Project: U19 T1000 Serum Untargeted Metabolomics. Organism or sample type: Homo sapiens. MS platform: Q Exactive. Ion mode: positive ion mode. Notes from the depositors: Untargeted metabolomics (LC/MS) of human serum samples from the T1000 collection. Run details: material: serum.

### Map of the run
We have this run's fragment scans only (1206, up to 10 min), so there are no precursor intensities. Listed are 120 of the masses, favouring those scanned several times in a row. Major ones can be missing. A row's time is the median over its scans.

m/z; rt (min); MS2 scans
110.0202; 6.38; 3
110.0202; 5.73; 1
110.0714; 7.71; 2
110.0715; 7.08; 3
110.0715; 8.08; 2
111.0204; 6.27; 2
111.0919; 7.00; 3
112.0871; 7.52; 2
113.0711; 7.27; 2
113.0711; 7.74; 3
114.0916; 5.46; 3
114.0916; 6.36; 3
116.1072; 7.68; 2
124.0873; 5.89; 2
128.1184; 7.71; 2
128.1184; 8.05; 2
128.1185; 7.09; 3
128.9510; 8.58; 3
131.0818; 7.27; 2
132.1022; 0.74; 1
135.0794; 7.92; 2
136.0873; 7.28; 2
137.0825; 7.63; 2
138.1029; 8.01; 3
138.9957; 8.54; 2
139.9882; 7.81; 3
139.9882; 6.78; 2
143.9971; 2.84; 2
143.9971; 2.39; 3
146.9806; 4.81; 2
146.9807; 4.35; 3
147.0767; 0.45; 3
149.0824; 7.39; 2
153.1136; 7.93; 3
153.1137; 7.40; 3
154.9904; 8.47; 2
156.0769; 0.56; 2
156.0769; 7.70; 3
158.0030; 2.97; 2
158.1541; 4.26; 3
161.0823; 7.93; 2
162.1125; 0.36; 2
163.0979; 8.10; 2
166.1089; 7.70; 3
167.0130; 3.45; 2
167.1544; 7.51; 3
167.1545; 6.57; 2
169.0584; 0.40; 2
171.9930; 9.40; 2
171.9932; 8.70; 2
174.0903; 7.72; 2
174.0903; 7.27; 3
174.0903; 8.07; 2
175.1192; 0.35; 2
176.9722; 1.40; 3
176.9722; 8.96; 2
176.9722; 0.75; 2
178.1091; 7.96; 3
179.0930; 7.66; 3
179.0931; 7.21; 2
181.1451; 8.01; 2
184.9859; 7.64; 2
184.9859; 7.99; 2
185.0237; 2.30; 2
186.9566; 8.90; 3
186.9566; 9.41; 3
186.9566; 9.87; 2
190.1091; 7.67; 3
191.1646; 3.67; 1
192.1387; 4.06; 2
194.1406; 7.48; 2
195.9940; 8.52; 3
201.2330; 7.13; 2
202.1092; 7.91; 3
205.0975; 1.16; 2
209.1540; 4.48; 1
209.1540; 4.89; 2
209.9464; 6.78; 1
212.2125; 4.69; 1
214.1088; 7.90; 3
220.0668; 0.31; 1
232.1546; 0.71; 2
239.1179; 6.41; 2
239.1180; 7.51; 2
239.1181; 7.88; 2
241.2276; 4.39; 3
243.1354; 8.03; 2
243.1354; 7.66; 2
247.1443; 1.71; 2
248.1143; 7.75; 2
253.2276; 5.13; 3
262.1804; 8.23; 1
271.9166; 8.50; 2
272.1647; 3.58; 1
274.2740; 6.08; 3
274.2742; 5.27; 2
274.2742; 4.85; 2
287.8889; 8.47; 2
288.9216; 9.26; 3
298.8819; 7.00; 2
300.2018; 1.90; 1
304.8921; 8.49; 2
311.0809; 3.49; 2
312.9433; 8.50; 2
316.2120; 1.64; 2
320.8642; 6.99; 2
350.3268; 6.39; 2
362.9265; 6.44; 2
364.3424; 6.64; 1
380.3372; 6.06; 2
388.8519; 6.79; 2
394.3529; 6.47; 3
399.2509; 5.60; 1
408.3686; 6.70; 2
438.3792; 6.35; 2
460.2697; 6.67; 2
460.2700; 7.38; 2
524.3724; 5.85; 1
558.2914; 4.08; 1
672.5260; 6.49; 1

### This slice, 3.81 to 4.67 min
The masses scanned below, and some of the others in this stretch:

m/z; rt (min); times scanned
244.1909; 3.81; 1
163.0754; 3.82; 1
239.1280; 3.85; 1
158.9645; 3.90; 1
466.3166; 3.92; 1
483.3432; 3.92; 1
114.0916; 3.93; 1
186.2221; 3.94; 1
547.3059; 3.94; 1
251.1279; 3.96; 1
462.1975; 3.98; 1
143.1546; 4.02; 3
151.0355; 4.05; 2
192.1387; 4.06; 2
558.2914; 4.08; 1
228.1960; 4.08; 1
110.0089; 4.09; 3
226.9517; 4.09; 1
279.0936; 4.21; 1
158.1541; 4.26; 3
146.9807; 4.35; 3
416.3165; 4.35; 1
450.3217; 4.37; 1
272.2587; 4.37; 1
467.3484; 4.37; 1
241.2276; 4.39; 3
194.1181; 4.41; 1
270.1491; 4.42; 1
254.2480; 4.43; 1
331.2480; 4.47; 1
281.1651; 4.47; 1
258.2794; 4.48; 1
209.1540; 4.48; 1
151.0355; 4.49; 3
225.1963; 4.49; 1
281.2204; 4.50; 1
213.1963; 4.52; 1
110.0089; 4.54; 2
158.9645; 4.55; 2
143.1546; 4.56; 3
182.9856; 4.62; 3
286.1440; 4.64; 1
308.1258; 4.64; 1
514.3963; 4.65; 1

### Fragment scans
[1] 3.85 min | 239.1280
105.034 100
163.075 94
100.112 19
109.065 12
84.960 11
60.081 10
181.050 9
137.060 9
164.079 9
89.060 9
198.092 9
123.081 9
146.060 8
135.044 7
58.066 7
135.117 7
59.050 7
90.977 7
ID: Best ion formula, uncertain: C13H19O4+.
Assigned peaks: 59.050 C3H7O+ (C10H12O3 lost) | 89.060 C4H9O2+ (C9H10O2 lost) | 105.034 C7H5O+ (C6H14O3 lost) | 109.065 C7H9O+ (C6H10O3 lost) | 123.081 C8H11O+ (C5H8O3 lost) | 135.044 C8H7O2+ (C5H12O2 lost) | 135.117 C10H15+ (C3H4O4 lost) | 137.060 C8H9O2+ (C5H10O2 lost) | 163.075 C10H11O2+ (C3H8O2 lost) | 181.050 C9H9O4+ (C4H10 lost)

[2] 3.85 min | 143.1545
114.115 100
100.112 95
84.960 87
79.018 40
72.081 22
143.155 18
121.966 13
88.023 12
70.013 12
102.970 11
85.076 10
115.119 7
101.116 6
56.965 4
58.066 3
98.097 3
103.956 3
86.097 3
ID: C8H19N2+; most likely C8H18N2 as [M+H]+. No structure assigned.
Assigned peaks: 72.081 C4H10N+ (C4H9N lost) | 85.076 C4H9N2+ (C4H10 lost) | 100.112 C6H14N+ (C2H5N lost) | 143.155 precursor

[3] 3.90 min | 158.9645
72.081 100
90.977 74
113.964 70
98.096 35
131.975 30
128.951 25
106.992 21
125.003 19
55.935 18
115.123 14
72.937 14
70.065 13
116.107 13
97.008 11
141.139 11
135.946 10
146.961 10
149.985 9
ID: Reads as salt cluster ion. This scan alone may not settle the call.

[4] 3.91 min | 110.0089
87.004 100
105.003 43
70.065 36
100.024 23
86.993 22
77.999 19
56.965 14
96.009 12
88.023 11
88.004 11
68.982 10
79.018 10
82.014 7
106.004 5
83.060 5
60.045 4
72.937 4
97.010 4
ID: Reads as magnesium adduct ion (MgC3H4NO2+).

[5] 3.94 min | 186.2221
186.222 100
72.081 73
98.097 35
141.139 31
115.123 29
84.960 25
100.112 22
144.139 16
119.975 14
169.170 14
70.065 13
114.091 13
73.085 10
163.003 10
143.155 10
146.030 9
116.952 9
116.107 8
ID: Best ion formula, uncertain: C12H28N+.

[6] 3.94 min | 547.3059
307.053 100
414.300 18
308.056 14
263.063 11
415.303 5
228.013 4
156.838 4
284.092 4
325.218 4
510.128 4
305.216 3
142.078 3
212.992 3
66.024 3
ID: Best ion formula, uncertain: C26H47N2O8S+. This scan alone may not settle the call. Some main peaks are unassigned, so the spectrum may be mixed.

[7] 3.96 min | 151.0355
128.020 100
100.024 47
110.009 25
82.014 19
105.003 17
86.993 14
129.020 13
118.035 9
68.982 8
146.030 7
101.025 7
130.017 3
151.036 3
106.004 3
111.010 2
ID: Reads as magnesium adduct ion (MgC5H7N2O2+).

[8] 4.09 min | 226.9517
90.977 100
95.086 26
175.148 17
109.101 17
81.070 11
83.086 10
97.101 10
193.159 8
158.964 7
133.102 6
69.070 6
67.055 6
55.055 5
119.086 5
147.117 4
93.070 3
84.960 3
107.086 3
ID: Reads as salt cluster ion.

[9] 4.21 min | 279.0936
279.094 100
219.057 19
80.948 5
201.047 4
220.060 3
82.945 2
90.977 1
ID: Best ion formula, uncertain: C18H16OP+.

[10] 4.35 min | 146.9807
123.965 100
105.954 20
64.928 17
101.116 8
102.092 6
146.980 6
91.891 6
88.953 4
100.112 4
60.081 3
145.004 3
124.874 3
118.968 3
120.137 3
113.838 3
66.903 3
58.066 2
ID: Reads as inorganic or metal-containing ion.

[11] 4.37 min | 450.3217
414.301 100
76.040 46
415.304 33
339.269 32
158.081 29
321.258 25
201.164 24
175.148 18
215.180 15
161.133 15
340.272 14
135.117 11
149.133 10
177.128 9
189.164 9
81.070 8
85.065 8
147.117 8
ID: C26H43NO5, seen as [M+H]+. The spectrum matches Glycoursodeoxycholic acid, CC(CCC(=O)NCC(=O)O)C1CCC2C3C(O)CC4CC(O)CCC4(C)C3CCC12C (MSI level 2).
Assigned peaks: 76.040 C2H6NO2+ | 81.070 C6H9+ | 85.065 C5H9O+ | 135.117 C10H15+ | 147.117 C11H15+ | 149.133 C11H17+ | 158.081 C7H12NO3+ (*C(C)CCC(=O)NCC(=O)O) | 161.133 C12H17+ | 175.148 C13H19+ | 177.128 C12H17O+ | 189.164 C14H21+ | 201.164 C15H21+ | 215.180 C16H23+ | 321.258 C24H33+ | 339.269 C24H35O+ | 414.301 C26H40NO3+ (2 H2O lost)

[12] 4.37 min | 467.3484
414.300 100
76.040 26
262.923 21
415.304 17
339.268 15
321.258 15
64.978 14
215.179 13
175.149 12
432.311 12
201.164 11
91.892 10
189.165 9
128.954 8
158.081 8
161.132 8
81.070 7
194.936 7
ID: Appears at about the same time as scan 11, and the two masses fit one molecule, C26H43NO5, as [M+H]+ there and [M+NH4]+ here. [M+NH4]+ of C26H43NO5; probably Glycoursodeoxycholic acid, CC(CCC(=O)NCC(=O)O)C1CCC2C3C(O)CC4CC(O)CCC4(C)C3CCC12C or a near isomer. Class: Steroids and steroid derivatives.
Assigned peaks: 76.040 C2H6NO2+ | 81.070 C6H9+ | 158.081 C7H12NO3+ | 161.132 C12H17+ | 175.149 C13H19+ | 189.165 C14H21+ | 201.164 C15H21+ | 215.179 C16H23+ | 321.258 C24H33+ | 339.268 C24H35O+ | 414.300 C26H40NO3+ (2 H2O + NH3 lost) | 432.311 C26H42NO4+ (H2O + NH3 lost)

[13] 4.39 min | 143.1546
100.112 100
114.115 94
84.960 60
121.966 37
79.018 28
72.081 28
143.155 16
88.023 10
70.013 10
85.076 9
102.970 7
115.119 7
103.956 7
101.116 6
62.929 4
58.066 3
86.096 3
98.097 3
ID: C8H19N2+; most likely C8H18N2 as [M+H]+. No structure assigned.
Assigned peaks: 72.081 C4H10N+ (C4H9N lost) | 85.076 C4H9N2+ (C4H10 lost) | 100.112 C6H14N+ (C2H5N lost) | 143.155 precursor

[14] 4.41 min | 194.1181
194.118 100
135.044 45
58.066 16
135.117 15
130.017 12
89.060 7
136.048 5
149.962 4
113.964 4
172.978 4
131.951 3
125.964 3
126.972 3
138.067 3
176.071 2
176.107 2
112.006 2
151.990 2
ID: Best ion formula, uncertain: C11H16NO2+.
Assigned peaks: 58.066 C3H8N+ (C8H8O2 lost) | 135.044 C8H7O2+ (C3H9N lost) | 135.117 C10H15+ (CHNO2 lost) | 176.107 C11H14NO+ (H2O lost) | 194.118 precursor
Candidates, with the chance of each: 0.34 (3-carboxyphenyl)methyl-trimethylazanium, C[N+](C)(C)Cc1cccc(C(=O)O)c1 as [M]+ | 0.12 (4-carboxyphenyl)methyl-trimethylazanium, C[N+](C)(C)Cc1ccc(C(=O)O)cc1 as [M]+ | 0.05 1,3-Benzodioxolylbutanamine, CCC(N)Cc1ccc2c(c1)OCO2 as [M+H]+ | 0.49 other

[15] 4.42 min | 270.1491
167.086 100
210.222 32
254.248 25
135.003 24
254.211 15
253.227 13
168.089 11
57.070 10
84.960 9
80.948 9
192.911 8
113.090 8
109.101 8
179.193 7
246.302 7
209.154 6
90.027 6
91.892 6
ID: Best ion formula, uncertain: C17H20NO2+. Some main peaks are unassigned, so the spectrum may be mixed.

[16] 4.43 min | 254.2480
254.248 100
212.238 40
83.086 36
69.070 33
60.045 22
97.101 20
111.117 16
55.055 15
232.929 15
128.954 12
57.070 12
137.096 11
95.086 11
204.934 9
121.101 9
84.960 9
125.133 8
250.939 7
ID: C16H32NO+; most likely C16H31NO as [M+H]+. No structure assigned.
Assigned peaks: 55.055 C4H7+ (C12H25NO lost) | 57.070 C4H9+ (C12H23NO lost) | 60.045 C2H6NO+ (C14H26 lost) | 69.070 C5H9+ (C11H23NO lost) | 83.086 C6H11+ (C10H21NO lost) | 95.086 C7H11+ (C9H21NO lost) | 97.101 C7H13+ (C9H19NO lost) | 111.117 C8H15+ (C8H17NO lost) | 121.101 C9H13+ | 125.133 C9H17+ (C7H15NO lost) | 137.096 C9H13O+ | 212.238 C14H30N+ (C2H2O lost) | 254.248 precursor
Candidates for C16H31NO [M+H]+, with the chance of each: 0.22 N-[(E)-tetradec-2-enyl]acetamide, CCCCCCCCCCCC=CCNC(C)=O | 0.78 other

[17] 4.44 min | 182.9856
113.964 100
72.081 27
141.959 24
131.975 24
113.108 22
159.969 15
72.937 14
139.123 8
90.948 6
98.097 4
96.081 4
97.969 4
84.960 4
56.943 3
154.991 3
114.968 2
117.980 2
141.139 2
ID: Reads as inorganic or metal-containing ion.

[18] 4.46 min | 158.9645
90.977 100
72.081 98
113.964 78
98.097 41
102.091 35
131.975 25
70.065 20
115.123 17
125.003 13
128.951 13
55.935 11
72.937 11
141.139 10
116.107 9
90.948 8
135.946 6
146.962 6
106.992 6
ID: Reads as salt cluster ion. This scan alone may not settle the call.

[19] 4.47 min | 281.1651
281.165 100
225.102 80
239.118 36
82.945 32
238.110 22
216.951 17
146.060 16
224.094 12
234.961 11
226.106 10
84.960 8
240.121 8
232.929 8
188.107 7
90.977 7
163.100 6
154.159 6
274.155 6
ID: Best ion formula, uncertain: C18H21N2O+.
Assigned peaks: 146.060 C9H8NO+ (C9H13N lost) | 188.107 C12H14NO+ (C6H7N lost) | 224.094 C14H12N2O+• | 225.102 C14H13N2O+ (C4H8 lost) | 238.110 C15H14N2O+• | 239.118 C15H15N2O+ (C3H6 lost) | 281.165 precursor

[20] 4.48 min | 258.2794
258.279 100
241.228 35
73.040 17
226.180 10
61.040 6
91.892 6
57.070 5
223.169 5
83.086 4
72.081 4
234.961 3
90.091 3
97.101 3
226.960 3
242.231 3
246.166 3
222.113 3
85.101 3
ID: Best ion formula, uncertain: C16H36NO+. This scan alone may not settle the call.

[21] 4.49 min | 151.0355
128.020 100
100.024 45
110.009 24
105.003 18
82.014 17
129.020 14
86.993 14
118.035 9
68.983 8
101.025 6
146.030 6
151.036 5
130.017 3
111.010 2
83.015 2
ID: Reads as magnesium adduct ion (MgC5H7N2O2+).

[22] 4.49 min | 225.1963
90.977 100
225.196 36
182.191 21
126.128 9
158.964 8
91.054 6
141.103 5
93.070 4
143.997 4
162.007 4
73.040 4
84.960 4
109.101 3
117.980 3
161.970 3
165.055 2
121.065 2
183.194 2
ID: The ion is C13H25N2O+. This scan alone may not settle the call. Some main peaks are unassigned, so the spectrum may be mixed.

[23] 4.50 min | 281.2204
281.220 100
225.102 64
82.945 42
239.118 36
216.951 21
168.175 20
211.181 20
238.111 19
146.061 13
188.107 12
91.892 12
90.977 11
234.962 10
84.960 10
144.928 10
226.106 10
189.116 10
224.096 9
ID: The ion is C14H30N2NaO2+. Another ion of the same compound would help confirm this. Some main peaks are unassigned, so the spectrum may be mixed.

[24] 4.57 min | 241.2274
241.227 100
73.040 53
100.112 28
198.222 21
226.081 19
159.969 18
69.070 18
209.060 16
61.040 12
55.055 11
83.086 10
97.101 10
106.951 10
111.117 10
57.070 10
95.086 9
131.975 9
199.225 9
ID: Best ion formula, uncertain: C14H29N2O+.
Assigned peaks: 55.055 C4H7+ (C10H22N2O lost) | 57.070 C4H9+ (C10H20N2O lost) | 69.070 C5H9+ (C9H20N2O lost) | 73.040 C2H5N2O+ (C12H24 lost) | 83.086 C6H11+ (C8H18N2O lost) | 95.086 C7H11+ (C7H18N2O lost) | 97.101 C7H13+ (C7H16N2O lost) | 100.112 C6H14N+ (C8H15NO lost) | 111.117 C8H15+ (C6H14N2O lost) | 198.222 C13H28N+ (HNCO lost) | 241.227 precursor

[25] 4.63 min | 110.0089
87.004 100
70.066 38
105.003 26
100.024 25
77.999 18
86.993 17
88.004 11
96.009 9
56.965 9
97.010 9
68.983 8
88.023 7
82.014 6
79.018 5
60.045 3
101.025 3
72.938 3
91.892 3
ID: Reads as magnesium adduct ion (MgC3H4NO2+).

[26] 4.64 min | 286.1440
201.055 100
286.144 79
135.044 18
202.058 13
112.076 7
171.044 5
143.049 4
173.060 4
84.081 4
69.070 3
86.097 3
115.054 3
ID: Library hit: Piperine; C17H19NO3; [M+H]+; O=C(C=CC=Cc1ccc2c(c1)OCO2)N1CCCCC1.
Assigned peaks: 69.070 C5H9+ | 84.081 C5H10N+ tetrahydropyridinium (piperidine type) | 86.097 C5H12N+ (*N1CCCCC1) | 112.076 C6H10NO+ (*C(=O)N1CCCCC1) | 115.054 C9H7+ (C8H13NO3 lost) | 135.044 C8H7O2+ (C9H13NO lost) | 143.049 C10H7O+ (C7H13NO2 lost) | 171.044 C11H7O2+ (C6H13NO lost) | 173.060 C11H9O2+ (*C=CC=Cc1ccc2c(c1)OCO2) | 201.055 C12H9O3+ (*C(=O)C=CC=Cc1ccc2c(c1)OCO2) | 286.144 precursor

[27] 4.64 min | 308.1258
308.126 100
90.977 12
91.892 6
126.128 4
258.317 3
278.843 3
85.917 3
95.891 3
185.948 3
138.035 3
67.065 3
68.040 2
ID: Comes out with scan 26, and together they fit one molecule, C17H19NO3, as [M+H]+ there and [M+Na]+ here. The ion is then C17H19NNaO3+.

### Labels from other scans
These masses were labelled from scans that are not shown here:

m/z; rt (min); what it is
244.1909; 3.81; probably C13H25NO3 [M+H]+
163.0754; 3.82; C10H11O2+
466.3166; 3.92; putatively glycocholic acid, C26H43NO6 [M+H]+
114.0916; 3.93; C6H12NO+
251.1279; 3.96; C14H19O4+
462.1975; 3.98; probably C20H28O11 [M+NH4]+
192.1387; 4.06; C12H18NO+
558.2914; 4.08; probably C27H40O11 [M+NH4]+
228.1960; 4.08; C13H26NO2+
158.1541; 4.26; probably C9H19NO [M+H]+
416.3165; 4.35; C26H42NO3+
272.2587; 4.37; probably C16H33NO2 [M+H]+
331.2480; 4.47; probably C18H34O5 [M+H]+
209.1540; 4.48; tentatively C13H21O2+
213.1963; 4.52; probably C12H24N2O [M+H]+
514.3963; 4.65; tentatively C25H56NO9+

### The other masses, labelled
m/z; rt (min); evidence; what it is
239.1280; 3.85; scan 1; tentatively C13H19O4+
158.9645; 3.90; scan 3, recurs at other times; probably a salt cluster ion (perhaps background, or a peak's tail)
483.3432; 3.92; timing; probably [M+NH4]+ of the molecule that gives 466.3166 (putatively glycocholic acid)
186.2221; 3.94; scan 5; tentatively C12H28N+
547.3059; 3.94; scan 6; tentatively C26H47N2O8S+ (the spectrum may be mixed)
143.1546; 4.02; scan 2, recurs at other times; probably C8H18N2 [M+H]+ (perhaps background, or a peak's tail)
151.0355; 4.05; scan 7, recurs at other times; probably a magnesium adduct ion (perhaps background, or a peak's tail)
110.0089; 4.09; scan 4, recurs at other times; probably a magnesium adduct ion (perhaps background, or a peak's tail)
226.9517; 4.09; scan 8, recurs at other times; probably a salt cluster ion (perhaps background, or a peak's tail)
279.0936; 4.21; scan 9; tentatively C18H16OP+
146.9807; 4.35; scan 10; probably an inorganic or metal-containing ion
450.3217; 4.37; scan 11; putatively Glycoursodeoxycholic acid, C26H43NO5 [M+H]+
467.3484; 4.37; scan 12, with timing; probably [M+NH4]+ of the molecule that gives 450.3217 (putatively Glycoursodeoxycholic acid)
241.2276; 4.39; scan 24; tentatively C14H29N2O+
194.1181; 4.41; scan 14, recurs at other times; tentatively C11H16NO2+ (perhaps background, or a peak's tail)
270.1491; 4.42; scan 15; tentatively C17H20NO2+ (the spectrum may be mixed)
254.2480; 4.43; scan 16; probably C16H31NO [M+H]+
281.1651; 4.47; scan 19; tentatively C18H21N2O+
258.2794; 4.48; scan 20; tentatively C16H36NO+
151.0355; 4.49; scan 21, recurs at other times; probably a magnesium adduct ion (perhaps background, or a peak's tail)
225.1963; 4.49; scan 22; probably C13H25N2O+ (the spectrum may be mixed)
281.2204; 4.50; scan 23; probably C14H30N2NaO2+ (the spectrum may be mixed)
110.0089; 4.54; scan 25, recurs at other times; probably a magnesium adduct ion (perhaps background, or a peak's tail)
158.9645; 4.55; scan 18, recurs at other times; probably a salt cluster ion (perhaps background, or a peak's tail)
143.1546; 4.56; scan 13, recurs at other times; probably C8H18N2 [M+H]+ (perhaps background, or a peak's tail)
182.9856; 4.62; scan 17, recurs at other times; probably an inorganic or metal-containing ion (perhaps background, or a peak's tail)
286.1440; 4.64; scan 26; putatively Piperine, C17H19NO3 [M+H]+
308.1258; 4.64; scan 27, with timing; probably [M+Na]+ of the molecule that gives 286.1440 (putatively Piperine)

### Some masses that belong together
- At 3.92 min, 2 masses probably come from one molecule, putatively glycocholic acid (C26H43NO6): 466.3166 [M+H]+ and 483.3432 [M+NH4]+.
- At 4.37 min, 2 masses probably come from one molecule, putatively Glycoursodeoxycholic acid (C26H43NO5): 450.3217 [M+H]+ and 467.3484 [M+NH4]+.
- At 4.64 min, 2 masses probably come from one molecule, putatively Piperine (C17H19NO3): 286.1440 [M+H]+ and 308.1258 [M+Na]+.